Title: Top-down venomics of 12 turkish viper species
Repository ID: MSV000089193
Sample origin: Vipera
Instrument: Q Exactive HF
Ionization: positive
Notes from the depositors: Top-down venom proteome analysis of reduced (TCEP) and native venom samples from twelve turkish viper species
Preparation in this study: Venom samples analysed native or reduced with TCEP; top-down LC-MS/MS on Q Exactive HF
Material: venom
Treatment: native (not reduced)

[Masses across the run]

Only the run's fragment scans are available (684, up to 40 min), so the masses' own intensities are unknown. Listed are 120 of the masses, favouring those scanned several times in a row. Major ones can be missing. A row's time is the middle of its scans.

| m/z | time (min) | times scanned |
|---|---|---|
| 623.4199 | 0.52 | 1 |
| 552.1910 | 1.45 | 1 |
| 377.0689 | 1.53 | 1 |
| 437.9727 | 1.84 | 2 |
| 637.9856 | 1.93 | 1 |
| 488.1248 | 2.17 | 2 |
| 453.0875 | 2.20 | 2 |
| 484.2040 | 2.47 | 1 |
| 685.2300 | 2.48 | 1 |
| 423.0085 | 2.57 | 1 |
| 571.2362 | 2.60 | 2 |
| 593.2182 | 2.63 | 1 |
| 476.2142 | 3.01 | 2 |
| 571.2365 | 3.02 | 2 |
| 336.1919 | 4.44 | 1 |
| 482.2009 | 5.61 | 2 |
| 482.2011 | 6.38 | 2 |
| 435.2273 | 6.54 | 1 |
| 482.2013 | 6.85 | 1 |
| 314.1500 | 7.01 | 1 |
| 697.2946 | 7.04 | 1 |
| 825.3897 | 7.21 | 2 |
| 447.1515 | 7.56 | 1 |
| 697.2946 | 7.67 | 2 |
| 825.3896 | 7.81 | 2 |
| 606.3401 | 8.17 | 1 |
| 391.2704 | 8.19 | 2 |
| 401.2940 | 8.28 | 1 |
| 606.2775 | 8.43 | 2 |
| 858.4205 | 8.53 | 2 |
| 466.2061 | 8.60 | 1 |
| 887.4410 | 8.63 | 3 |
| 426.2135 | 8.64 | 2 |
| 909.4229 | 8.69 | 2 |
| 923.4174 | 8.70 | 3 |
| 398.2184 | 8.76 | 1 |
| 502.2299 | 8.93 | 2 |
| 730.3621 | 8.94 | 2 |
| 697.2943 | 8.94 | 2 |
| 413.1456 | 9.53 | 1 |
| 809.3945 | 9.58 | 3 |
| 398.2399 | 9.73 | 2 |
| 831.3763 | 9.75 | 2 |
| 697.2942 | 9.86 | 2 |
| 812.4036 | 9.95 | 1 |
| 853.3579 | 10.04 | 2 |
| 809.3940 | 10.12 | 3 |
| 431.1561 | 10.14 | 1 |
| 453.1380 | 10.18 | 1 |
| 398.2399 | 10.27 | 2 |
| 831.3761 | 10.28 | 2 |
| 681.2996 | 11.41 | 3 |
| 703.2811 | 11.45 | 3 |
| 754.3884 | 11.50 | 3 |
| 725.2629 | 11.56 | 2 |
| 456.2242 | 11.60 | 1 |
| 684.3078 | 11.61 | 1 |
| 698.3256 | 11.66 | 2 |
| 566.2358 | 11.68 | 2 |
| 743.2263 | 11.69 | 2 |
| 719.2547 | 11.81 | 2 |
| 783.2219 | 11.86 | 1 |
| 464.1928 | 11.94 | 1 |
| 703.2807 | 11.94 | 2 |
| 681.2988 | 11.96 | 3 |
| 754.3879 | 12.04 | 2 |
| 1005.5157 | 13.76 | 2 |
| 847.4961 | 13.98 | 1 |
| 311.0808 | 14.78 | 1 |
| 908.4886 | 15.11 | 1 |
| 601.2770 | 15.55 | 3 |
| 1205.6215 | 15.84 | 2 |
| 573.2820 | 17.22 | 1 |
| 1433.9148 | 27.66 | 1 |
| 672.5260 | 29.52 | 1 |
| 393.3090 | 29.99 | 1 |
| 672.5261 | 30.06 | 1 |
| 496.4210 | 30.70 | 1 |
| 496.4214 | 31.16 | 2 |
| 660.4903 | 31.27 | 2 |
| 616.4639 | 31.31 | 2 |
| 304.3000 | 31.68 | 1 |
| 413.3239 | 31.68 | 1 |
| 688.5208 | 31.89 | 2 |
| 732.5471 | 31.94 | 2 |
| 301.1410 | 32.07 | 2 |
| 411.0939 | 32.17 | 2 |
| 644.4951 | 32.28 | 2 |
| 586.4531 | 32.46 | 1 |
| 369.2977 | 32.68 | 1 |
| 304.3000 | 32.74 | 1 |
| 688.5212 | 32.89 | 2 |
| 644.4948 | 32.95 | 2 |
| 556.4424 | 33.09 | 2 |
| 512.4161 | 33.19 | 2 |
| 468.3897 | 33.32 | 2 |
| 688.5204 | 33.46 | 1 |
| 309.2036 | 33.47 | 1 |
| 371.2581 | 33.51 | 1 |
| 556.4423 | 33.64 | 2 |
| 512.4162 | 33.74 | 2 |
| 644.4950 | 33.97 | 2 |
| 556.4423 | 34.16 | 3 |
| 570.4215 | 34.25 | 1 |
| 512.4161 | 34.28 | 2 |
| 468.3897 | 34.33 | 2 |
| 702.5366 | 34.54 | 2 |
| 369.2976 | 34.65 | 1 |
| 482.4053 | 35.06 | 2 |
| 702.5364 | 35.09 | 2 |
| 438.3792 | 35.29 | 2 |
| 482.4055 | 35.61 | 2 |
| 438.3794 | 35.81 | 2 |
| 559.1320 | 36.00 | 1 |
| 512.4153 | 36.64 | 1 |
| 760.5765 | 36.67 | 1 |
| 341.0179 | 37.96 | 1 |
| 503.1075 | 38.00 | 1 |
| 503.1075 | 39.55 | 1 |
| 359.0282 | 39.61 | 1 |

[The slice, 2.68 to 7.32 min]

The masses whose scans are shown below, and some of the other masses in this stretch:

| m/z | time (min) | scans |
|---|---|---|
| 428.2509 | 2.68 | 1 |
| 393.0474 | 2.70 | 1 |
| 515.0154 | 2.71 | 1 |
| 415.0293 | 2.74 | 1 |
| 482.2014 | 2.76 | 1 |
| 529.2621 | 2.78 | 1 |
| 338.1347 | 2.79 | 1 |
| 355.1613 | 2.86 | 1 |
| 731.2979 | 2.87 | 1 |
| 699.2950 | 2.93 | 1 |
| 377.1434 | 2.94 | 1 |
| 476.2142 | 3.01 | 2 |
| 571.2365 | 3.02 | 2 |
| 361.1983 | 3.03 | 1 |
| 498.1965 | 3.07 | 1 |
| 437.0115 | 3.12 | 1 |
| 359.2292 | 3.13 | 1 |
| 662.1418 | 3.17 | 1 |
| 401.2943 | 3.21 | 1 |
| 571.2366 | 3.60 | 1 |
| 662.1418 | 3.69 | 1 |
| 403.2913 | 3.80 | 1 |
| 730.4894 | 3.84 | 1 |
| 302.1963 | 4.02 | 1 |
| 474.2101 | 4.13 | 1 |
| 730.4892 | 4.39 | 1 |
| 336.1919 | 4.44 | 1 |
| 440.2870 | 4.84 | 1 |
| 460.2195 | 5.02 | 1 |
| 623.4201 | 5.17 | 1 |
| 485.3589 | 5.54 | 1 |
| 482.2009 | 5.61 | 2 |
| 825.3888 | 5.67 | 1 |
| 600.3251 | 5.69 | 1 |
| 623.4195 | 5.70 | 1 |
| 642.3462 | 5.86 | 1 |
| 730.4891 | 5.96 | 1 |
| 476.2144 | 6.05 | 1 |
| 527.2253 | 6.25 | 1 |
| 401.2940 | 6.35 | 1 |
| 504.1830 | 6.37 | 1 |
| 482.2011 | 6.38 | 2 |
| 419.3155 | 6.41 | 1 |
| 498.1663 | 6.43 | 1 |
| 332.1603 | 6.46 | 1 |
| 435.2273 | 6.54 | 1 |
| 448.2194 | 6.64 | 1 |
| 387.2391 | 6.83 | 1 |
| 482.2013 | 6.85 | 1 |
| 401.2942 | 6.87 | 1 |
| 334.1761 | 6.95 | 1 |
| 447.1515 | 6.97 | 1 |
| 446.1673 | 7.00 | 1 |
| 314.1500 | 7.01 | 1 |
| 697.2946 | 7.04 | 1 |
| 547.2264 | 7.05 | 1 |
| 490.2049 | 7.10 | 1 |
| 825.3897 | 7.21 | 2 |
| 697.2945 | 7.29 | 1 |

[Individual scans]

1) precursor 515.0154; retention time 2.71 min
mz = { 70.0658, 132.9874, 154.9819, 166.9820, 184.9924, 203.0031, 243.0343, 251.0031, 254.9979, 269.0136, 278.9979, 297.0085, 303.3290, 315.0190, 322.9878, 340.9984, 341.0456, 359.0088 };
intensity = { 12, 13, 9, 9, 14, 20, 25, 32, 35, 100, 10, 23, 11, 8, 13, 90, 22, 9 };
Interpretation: By mass alone: 70.0658 C4H8N+.

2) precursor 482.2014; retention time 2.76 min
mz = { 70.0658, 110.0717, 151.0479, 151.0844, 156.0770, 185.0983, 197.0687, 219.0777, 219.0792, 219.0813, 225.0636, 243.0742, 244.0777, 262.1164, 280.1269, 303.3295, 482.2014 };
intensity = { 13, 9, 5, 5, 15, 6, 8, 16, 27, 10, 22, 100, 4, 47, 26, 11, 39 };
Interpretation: Ion C22H29N5NaO6+, likely [M+Na]+ of C22H29N5O6; structure open.
Assigned peaks: 482.2014: C22H29N5NaO6+ precursor | 219.0813: C16H11O+ | 219.0792: C14H12NaO+ | 219.0777: C11H11N2O3+ | 197.0687: C10H10N2NaO+ | 156.0770: C6H10N3O2+ | 151.0844: C6H12N2NaO+ | 151.0479: C5H8N2NaO2+ | 110.0717: C5H8N3+ | 70.0658: C4H8N+
Possible structures for C22H29N5O6 [M+Na]+ (probability): NCCCCC(NC(=O)C1CCC(=O)N1)C(=O)NC(Cc1c[nH]c2ccc(O)cc12)C(=O)O (in silico) 22% | not listed 78%

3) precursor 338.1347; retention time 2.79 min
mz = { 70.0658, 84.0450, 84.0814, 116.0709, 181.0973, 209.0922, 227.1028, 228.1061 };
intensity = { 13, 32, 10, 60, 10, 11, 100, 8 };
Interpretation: The ion is C15H20N3O6+.
Assigned peaks: 227.1028: C10H15N2O4+ | 209.0922: C10H13N2O3+ | 181.0973: C9H13N2O2+ | 116.0709: C5H10NO2+ | 84.0814: C5H10N+ | 84.0450: C4H6NO+ | 70.0658: C4H8N+

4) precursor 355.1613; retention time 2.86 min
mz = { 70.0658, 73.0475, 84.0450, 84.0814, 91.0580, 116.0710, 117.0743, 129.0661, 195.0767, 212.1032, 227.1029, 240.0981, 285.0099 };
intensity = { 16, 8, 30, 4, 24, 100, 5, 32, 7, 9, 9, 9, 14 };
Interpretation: Ion C15H23N4O6+, likely [M+H]+ of C15H22N4O6; structure open.
Assigned peaks: 240.0981: C10H14N3O4+ | 227.1029: C10H15N2O4+ | 212.1032: C9H14N3O3+ | 195.0767: C9H11N2O3+ | 129.0661: C5H9N2O2+ | 116.0710: C5H10NO2+ | 84.0814: C5H10N+ | 84.0450: C4H6NO+ | 70.0658: C4H8N+
Possible structures for C15H22N4O6 [M+H]+ (probability): NC(=O)CCC(NC(=O)C1CCC(=O)N1)C(=O)N1CCCC1C(=O)O (in silico) 11% | not listed 89%

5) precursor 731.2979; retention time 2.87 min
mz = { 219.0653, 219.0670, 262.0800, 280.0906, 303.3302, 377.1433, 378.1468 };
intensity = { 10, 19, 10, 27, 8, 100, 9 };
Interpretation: Comes out with scan 4, and the two masses fit one molecule, C15H22N4O6, as [M+H]+ there and [2M+Na]+ here. That would make the ion C30H44N8NaO12+.
Assigned peaks: 219.0670: C13H7N4+

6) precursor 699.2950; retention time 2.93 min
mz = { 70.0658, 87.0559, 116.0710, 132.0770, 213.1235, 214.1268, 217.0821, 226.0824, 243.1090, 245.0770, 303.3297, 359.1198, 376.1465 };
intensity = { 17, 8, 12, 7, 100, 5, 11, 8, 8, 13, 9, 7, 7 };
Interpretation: By mass alone: 116.0710 C5H10NO2+, 87.0559 C3H7N2O+, 70.0658 C4H8N+. Often a marker: 70.0658 (proline immonium); isomers are possible.

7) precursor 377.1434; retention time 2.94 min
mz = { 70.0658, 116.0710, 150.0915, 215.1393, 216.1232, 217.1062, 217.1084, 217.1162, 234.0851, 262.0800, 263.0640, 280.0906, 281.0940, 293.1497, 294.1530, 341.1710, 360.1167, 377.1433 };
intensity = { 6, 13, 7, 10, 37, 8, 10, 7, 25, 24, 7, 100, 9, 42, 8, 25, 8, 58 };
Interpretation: Appears at about the same time as scan 4, and together they fit one molecule, C15H22N4O6, as [M+H]+ there and [M+Na]+ here. The ion is then C15H22N4NaO6+.
Assigned peaks: 377.1433: C15H22N4NaO6+ precursor | 360.1167: C15H19N3NaO6+ | 293.1497: C15H21N2O4+ | 280.0906: C10H15N3NaO5+ | 263.0640: C10H12N2NaO5+ | 262.0800: C10H13N3NaO4+ | 234.0851: C9H13N3NaO3+ | 217.1162: C7H18N2NaO4+ | 216.1232: C10H18NO4+ | 215.1393: C10H19N2O3+ | 150.0915: C9H12NO+ | 116.0710: C5H10NO2+ | 70.0658: C4H8N+
Possible structures for C15H22N4O6 [M+Na]+ (probability): NC(=O)CCC(NC(=O)C1CCC(=O)N1)C(=O)N1CCCC1C(=O)O (in silico) 19% | not listed 81%

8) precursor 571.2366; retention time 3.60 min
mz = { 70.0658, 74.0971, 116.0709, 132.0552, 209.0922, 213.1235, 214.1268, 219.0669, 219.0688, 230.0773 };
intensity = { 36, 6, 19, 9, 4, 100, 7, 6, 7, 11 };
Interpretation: The ion is C23H35N6O11+.
Assigned peaks: 230.0773: C8H12N3O5+ | 213.1235: C10H17N2O3+ | 209.0922: C10H13N2O3+ | 132.0552: C7H6N3+ | 116.0709: C5H10NO2+ | 74.0971: C4H12N+ | 70.0658: C4H8N+

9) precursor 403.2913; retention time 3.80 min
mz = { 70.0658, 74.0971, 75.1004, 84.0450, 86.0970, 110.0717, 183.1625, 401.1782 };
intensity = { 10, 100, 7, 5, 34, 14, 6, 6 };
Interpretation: Tentative formulas, best first: C19H39N4O5+, score 0.22. By mass alone: 110.0717 C5H8N3+, 86.0970 C5H12N+, 84.0450 C4H6NO+, 74.0971 C4H12N+, 70.0658 C4H8N+. Often a marker: 86.0970 (leucine or isoleucine immonium); isomers are possible.

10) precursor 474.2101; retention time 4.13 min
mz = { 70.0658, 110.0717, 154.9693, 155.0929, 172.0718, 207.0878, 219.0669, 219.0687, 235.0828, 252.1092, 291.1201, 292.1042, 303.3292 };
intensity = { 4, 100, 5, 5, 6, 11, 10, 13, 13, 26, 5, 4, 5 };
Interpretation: Ion C21H28N7O6+, likely [M+H]+ of C21H27N7O6; structure open.
Assigned peaks: 292.1042: C12H14N5O4+ | 291.1201: C12H15N6O3+ | 252.1092: C10H14N5O3+ | 235.0828: C10H11N4O3+ | 219.0687: C15H9NO+• | 172.0718: C6H10N3O3+ | 155.0929: C6H11N4O+ | 110.0717: C5H8N3+ | 70.0658: C4H8N+
Possible structures for C21H27N7O6 [M+H]+ (probability): NC(=O)CC(NC(=O)C(N)Cc1cnc[nH]1)C(=O)NCC(=O)NC(Cc1ccccc1)C(=O)O (in silico) 10% | not listed 90%

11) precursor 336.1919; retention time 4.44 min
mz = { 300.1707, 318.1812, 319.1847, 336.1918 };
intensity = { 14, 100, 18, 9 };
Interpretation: Ion C17H26N3O4+, likely [M+H]+ of C17H25N3O4; structure open.
Assigned peaks: 336.1918: C17H26N3O4+ precursor | 318.1812: C17H24N3O3+ | 300.1707: C17H22N3O2+

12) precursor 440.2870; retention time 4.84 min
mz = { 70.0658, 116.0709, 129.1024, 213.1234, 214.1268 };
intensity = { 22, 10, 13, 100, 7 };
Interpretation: Ion C21H38N5O5+, likely [M+H]+ of C21H37N5O5; structure open. Likely class: Polypeptides.
Assigned peaks: 213.1234: C10H17N2O3+ | 129.1024: C6H13N2O+ | 116.0709: C5H10NO2+ | 70.0658: C4H8N+
Possible structures for C21H37N5O5 [M+H]+ (probability): CC(C)C(NC(=O)C(N)CCCCN)C(=O)N1CCCC1C(=O)N1CCCC1C(=O)O (in silico) 16% | not listed 84%

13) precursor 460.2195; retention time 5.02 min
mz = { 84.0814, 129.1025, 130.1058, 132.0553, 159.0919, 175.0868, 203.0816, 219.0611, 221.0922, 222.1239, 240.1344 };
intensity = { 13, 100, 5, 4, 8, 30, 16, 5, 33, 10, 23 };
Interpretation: The ion is C22H30N5O6+.
Assigned peaks: 240.1344: C11H18N3O3+ | 222.1239: C11H16N3O2+ | 221.0922: C11H13N2O3+ | 219.0611: C7H11N2O6+ | 203.0816: C11H11N2O2+ | 175.0868: C10H11N2O+ | 159.0919: C10H11N2+ | 132.0553: C7H6N3+ | 129.1025: C6H13N2O+ | 84.0814: C5H10N+

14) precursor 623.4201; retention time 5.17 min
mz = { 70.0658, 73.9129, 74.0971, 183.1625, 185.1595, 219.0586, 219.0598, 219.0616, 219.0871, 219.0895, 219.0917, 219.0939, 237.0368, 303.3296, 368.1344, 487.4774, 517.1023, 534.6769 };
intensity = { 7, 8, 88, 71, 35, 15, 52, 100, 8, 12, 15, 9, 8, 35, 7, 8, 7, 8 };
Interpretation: By mass alone: 74.0971 C4H12N+, 70.0658 C4H8N+.

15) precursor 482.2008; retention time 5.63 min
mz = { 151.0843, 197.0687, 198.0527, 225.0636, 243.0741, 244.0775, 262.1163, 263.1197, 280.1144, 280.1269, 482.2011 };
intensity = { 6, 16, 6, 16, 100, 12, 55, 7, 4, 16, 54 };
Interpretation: Ion C22H29N5NaO6+, likely [M+Na]+ of C22H29N5O6; structure open.
Assigned peaks: 482.2011: C22H29N5NaO6+ precursor | 198.0527: C10H9NNaO2+ | 197.0687: C10H10N2NaO+ | 151.0843: C6H12N2NaO+
Possible structures for C22H29N5O6 [M+Na]+ (probability): NCCCCC(NC(=O)C1CCC(=O)N1)C(=O)NC(Cc1c[nH]c2ccc(O)cc12)C(=O)O (in silico) 22% | not listed 78%

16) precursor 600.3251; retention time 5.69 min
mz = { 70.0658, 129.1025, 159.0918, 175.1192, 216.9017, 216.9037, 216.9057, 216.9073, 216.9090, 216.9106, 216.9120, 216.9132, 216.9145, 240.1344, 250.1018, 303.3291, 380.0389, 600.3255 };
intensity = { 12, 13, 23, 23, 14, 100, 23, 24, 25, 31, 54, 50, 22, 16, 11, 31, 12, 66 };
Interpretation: By mass alone: 159.0918 C10H11N2+, 129.1025 C6H13N2O+, 70.0658 C4H8N+. Often a marker: 159.0918 (tryptophan immonium); isomers are possible.

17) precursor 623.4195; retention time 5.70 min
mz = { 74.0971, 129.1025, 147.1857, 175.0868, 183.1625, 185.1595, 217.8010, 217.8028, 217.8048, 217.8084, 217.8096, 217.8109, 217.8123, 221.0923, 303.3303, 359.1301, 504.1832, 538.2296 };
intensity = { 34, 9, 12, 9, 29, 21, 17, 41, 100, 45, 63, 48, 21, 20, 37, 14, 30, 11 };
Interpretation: By mass alone: 129.1025 C6H13N2O+, 74.0971 C4H12N+.

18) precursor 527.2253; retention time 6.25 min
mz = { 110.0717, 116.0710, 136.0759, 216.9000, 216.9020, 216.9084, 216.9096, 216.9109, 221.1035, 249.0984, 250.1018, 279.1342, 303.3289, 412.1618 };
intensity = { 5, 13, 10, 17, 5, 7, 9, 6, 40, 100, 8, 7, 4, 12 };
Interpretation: Ion C25H31N6O7+, likely [M+H]+ of C25H30N6O7; structure open.
Assigned peaks: 412.1618: C20H22N5O5+ | 279.1342: C14H19N2O4+ | 136.0759: C8H10NO+ | 116.0710: C5H10NO2+ | 110.0717: C5H8N3+
Possible structures for C25H30N6O7 [M+H]+ (probability): O=C1CCC(C(=O)NC(Cc2cnc[nH]2)C(=O)NC(Cc2ccc(O)cc2)C(=O)N2CCCC2C(=O)O)N1 (in silico) 21% | not listed 79%

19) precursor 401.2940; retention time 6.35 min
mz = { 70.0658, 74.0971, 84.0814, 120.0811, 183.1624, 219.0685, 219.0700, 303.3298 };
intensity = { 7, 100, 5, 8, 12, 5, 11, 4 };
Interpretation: By mass alone: 120.0811 C8H10N+, 84.0814 C5H10N+, 74.0971 C4H12N+, 70.0658 C4H8N+.

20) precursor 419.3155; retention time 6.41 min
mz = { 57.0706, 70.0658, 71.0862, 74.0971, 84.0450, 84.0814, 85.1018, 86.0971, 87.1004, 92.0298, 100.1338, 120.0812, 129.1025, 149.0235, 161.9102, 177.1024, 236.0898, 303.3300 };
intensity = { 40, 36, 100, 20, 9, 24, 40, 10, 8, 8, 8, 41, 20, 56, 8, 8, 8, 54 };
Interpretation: By mass alone: 129.1025 C6H13N2O+, 120.0812 C8H10N+, 86.0971 C5H12N+, 85.1018 C6H13+, 84.0814 C5H10N+, 84.0450 C4H6NO+, 74.0971 C4H12N+, 71.0862 C5H11+, 70.0658 C4H8N+, 57.0706 C4H9+. Often a marker: 120.0812 (phenylalanine immonium), 84.0814 (lysine or pipecolate immonium), 70.0658 (proline immonium); isomers are possible.

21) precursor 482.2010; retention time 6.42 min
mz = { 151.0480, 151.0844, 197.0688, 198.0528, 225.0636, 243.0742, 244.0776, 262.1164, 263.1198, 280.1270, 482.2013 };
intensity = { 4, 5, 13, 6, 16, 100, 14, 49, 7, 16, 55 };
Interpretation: Ion C22H29N5NaO6+, likely [M+Na]+ of C22H29N5O6; structure open.
Assigned peaks: 482.2013: C22H29N5NaO6+ precursor | 198.0528: C10H9NNaO2+ | 197.0688: C10H10N2NaO+ | 151.0844: C6H12N2NaO+ | 151.0480: C5H8N2NaO2+
Possible structures for C22H29N5O6 [M+Na]+ (probability): NCCCCC(NC(=O)C1CCC(=O)N1)C(=O)NC(Cc1c[nH]c2ccc(O)cc12)C(=O)O (in silico) 22% | not listed 78%

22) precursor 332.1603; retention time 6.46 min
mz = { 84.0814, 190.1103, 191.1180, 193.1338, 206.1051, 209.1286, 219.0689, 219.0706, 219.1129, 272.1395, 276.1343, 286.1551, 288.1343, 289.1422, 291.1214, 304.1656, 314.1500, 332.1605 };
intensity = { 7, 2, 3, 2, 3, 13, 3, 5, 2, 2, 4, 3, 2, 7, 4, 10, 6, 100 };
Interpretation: Ion C17H22N3O4+, likely [M+H]+ of C17H21N3O4; structure open.
Assigned peaks: 332.1605: C17H22N3O4+ precursor | 314.1500: C17H20N3O3+ | 304.1656: C16H22N3O3+ | 291.1214: C14H17N3O4+• | 289.1422: C15H19N3O3+• | 288.1343: C15H18N3O3+ | 286.1551: C16H20N3O2+ | 276.1343: C14H18N3O3+ | 272.1395: C15H18N3O2+ | 219.1129: C12H15N2O2+ | 219.0689: C15H9NO+• | 209.1286: C11H17N2O2+ | 206.1051: C11H14N2O2+• | 193.1338: C11H17N2O+ | 191.1180: C11H15N2O+ | 190.1103: C11H14N2O+• | 84.0814: C5H10N+

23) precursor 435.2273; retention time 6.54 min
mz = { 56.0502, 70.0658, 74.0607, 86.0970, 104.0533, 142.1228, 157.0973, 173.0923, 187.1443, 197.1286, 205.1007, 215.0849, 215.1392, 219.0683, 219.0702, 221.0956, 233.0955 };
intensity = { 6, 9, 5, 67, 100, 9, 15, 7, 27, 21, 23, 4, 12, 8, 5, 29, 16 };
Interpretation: Ion C18H35N4O6S+, likely [M+H]+ of C18H34N4O6S; structure open.
Assigned peaks: 215.1392: C10H19N2O3+ | 215.0849: C9H15N2O2S+ | 205.1007: C8H17N2O2S+ | 197.1286: C10H17N2O2+ | 187.1443: C9H19N2O2+ | 173.0923: C7H13N2O3+ | 157.0973: C7H13N2O2+ | 142.1228: C8H16NO+ | 104.0533: C4H10NS+ | 86.0970: C5H12N+ | 74.0607: C3H8NO+ | 70.0658: C4H8N+ | 56.0502: C3H6N+

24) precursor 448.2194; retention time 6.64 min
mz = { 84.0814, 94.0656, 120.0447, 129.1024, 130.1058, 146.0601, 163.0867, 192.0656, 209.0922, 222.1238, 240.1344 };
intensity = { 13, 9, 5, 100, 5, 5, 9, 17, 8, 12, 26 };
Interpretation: Ion C21H30N5O6+, likely [M+H]+ of C21H29N5O6; structure open.
Assigned peaks: 240.1344: C11H18N3O3+ | 222.1238: C11H16N3O2+ | 209.0922: C10H13N2O3+ | 192.0656: C10H10NO3+ | 163.0867: C9H11N2O+ | 146.0601: C9H8NO+ | 129.1024: C6H13N2O+ | 120.0447: C7H6NO+ | 94.0656: C6H8N+ | 84.0814: C5H10N+
Possible structures for C21H29N5O6 [M+H]+ (probability): NCCCCC(NC(=O)C1CCC(=O)N1)C(=O)NC(CC(=O)c1ccccc1N)C(=O)O (in silico) 16% | not listed 84%

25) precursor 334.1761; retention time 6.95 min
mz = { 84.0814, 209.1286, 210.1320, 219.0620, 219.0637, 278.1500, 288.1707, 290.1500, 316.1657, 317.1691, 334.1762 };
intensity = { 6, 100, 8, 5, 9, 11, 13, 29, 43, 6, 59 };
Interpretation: Tentative composition C17H24N3O4+.
Assigned peaks: 334.1762: C17H24N3O4+ precursor | 316.1657: C17H22N3O3+ | 290.1500: C15H20N3O3+ | 288.1707: C16H22N3O2+ | 278.1500: C14H20N3O3+ | 209.1286: C11H17N2O2+ | 84.0814: C5H10N+

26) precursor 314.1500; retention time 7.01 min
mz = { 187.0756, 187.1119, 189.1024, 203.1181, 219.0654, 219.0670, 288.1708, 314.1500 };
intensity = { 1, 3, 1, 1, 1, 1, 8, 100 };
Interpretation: Tentative composition C17H20N3O3+. Another ion of the same compound would help confirm this.

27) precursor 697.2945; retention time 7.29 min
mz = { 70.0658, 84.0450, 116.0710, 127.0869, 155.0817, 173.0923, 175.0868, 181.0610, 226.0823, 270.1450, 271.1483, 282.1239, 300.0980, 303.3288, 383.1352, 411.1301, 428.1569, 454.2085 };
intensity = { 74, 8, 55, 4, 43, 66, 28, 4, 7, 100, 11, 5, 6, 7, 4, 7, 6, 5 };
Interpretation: Ion C32H41N8O10+, likely [M+H]+ of C32H40N8O10; structure open. Likely class: Polypeptides.
Assigned peaks: 300.0980: C15H14N3O4+ | 282.1239: C16H16N3O2+ | 270.1450: C12H20N3O4+ | 226.0823: C9H12N3O4+ | 181.0610: C8H9N2O3+ | 175.0868: C10H11N2O+ | 173.0923: C7H13N2O3+ | 155.0817: C7H11N2O2+ | 127.0869: C6H11N2O+ | 116.0710: C5H10NO2+ | 84.0450: C4H6NO+ | 70.0658: C4H8N+
Possible structures for C32H40N8O10 [M+H]+ (probability): NC(=O)CC(NC(=O)C1CCC(=O)N1)C(=O)NC(Cc1c[nH]c2ccc(O)cc12)C(=O)N1CCCC1C(=O)NCC(=O)N1CCCC1C(=O)O (in silico) 10% | not listed 90%

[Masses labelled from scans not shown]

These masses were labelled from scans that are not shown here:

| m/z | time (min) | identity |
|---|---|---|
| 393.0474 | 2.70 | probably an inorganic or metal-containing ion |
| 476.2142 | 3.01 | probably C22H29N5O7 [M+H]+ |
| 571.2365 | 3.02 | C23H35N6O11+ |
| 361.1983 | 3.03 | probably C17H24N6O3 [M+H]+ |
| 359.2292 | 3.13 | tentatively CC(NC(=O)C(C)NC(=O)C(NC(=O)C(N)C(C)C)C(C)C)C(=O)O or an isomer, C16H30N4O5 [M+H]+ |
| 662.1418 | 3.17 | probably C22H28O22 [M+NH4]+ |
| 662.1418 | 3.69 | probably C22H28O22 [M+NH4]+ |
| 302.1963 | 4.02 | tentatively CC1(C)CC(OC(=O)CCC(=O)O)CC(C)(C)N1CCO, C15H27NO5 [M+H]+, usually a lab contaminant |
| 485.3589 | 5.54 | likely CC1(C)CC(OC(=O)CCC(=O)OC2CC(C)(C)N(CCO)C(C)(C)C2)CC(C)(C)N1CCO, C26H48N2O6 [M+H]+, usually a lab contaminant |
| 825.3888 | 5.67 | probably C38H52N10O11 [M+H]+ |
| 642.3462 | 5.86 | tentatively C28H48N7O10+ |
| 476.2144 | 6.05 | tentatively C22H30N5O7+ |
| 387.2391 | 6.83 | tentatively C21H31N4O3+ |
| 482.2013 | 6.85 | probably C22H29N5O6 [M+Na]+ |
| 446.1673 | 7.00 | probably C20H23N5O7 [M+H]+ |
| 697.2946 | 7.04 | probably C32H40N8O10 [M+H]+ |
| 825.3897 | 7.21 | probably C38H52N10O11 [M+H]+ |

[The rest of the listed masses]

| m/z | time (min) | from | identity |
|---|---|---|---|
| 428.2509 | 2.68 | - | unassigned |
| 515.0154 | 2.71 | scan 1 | unassigned |
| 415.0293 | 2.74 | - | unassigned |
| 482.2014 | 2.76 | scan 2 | probably C22H29N5O6 [M+Na]+ |
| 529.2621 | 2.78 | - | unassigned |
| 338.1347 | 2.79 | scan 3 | C15H20N3O6+ |
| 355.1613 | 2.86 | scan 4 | probably C15H22N4O6 [M+H]+ |
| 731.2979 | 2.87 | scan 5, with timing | probably [2M+Na]+ of the molecule that gives 355.1613 (C15H22N4O6) |
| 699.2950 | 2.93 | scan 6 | unassigned |
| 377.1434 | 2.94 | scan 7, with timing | probably [M+Na]+ of the molecule that gives 355.1613 (C15H22N4O6) |
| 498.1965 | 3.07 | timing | probably [M+Na]+ of the molecule that gives 476.2142 (C22H29N5O7) |
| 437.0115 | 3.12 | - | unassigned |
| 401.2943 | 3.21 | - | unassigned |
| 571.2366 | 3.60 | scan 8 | C23H35N6O11+ |
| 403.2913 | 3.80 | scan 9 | unassigned |
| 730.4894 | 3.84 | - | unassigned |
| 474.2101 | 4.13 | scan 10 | probably C21H27N7O6 [M+H]+ |
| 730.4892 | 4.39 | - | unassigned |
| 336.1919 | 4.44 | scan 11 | probably C17H25N3O4 [M+H]+ |
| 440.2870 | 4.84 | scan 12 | probably C21H37N5O5 [M+H]+ |
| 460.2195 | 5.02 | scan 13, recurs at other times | C22H30N5O6+ (perhaps background, or a peak's tail) |
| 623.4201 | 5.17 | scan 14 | unassigned |
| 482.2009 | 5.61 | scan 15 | probably C22H29N5O6 [M+Na]+ |
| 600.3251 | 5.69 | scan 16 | unassigned |
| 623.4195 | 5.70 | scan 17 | unassigned |
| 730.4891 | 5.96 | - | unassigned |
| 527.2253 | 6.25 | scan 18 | probably C25H30N6O7 [M+H]+ |
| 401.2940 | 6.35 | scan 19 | unassigned |
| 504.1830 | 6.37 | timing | probably [M+2Na-H]+ of the molecule that gives 482.2011 (C22H29N5O6) |
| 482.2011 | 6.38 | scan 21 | probably C22H29N5O6 [M+Na]+ |
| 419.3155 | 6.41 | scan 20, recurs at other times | unassigned (perhaps background, or a peak's tail) |
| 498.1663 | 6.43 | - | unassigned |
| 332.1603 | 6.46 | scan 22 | probably C17H21N3O4 [M+H]+ |
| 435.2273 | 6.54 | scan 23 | probably C18H34N4O6S [M+H]+ |
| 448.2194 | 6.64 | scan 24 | probably C21H29N5O6 [M+H]+ |
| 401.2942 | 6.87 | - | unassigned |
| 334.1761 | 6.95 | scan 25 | tentatively C17H24N3O4+ |
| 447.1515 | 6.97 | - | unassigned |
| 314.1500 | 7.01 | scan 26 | tentatively C17H20N3O3+ |
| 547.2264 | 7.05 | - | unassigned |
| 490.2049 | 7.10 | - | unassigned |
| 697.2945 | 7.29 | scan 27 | probably C32H40N8O10 [M+H]+ |

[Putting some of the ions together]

- At 2.86 min, 3 masses probably come from one molecule, C15H22N4O6: 355.1613 [M+H]+, 377.1434 [M+Na]+ and 731.2979 [2M+Na]+.
- At 3.01 min, 2 masses probably come from one molecule, C22H29N5O7: 476.2142 [M+H]+ and 498.1965 [M+Na]+.
- At 6.38 min, 2 masses probably come from one molecule, C22H29N5O6: 482.2011 [M+Na]+ and 504.1830 [M+2Na-H]+.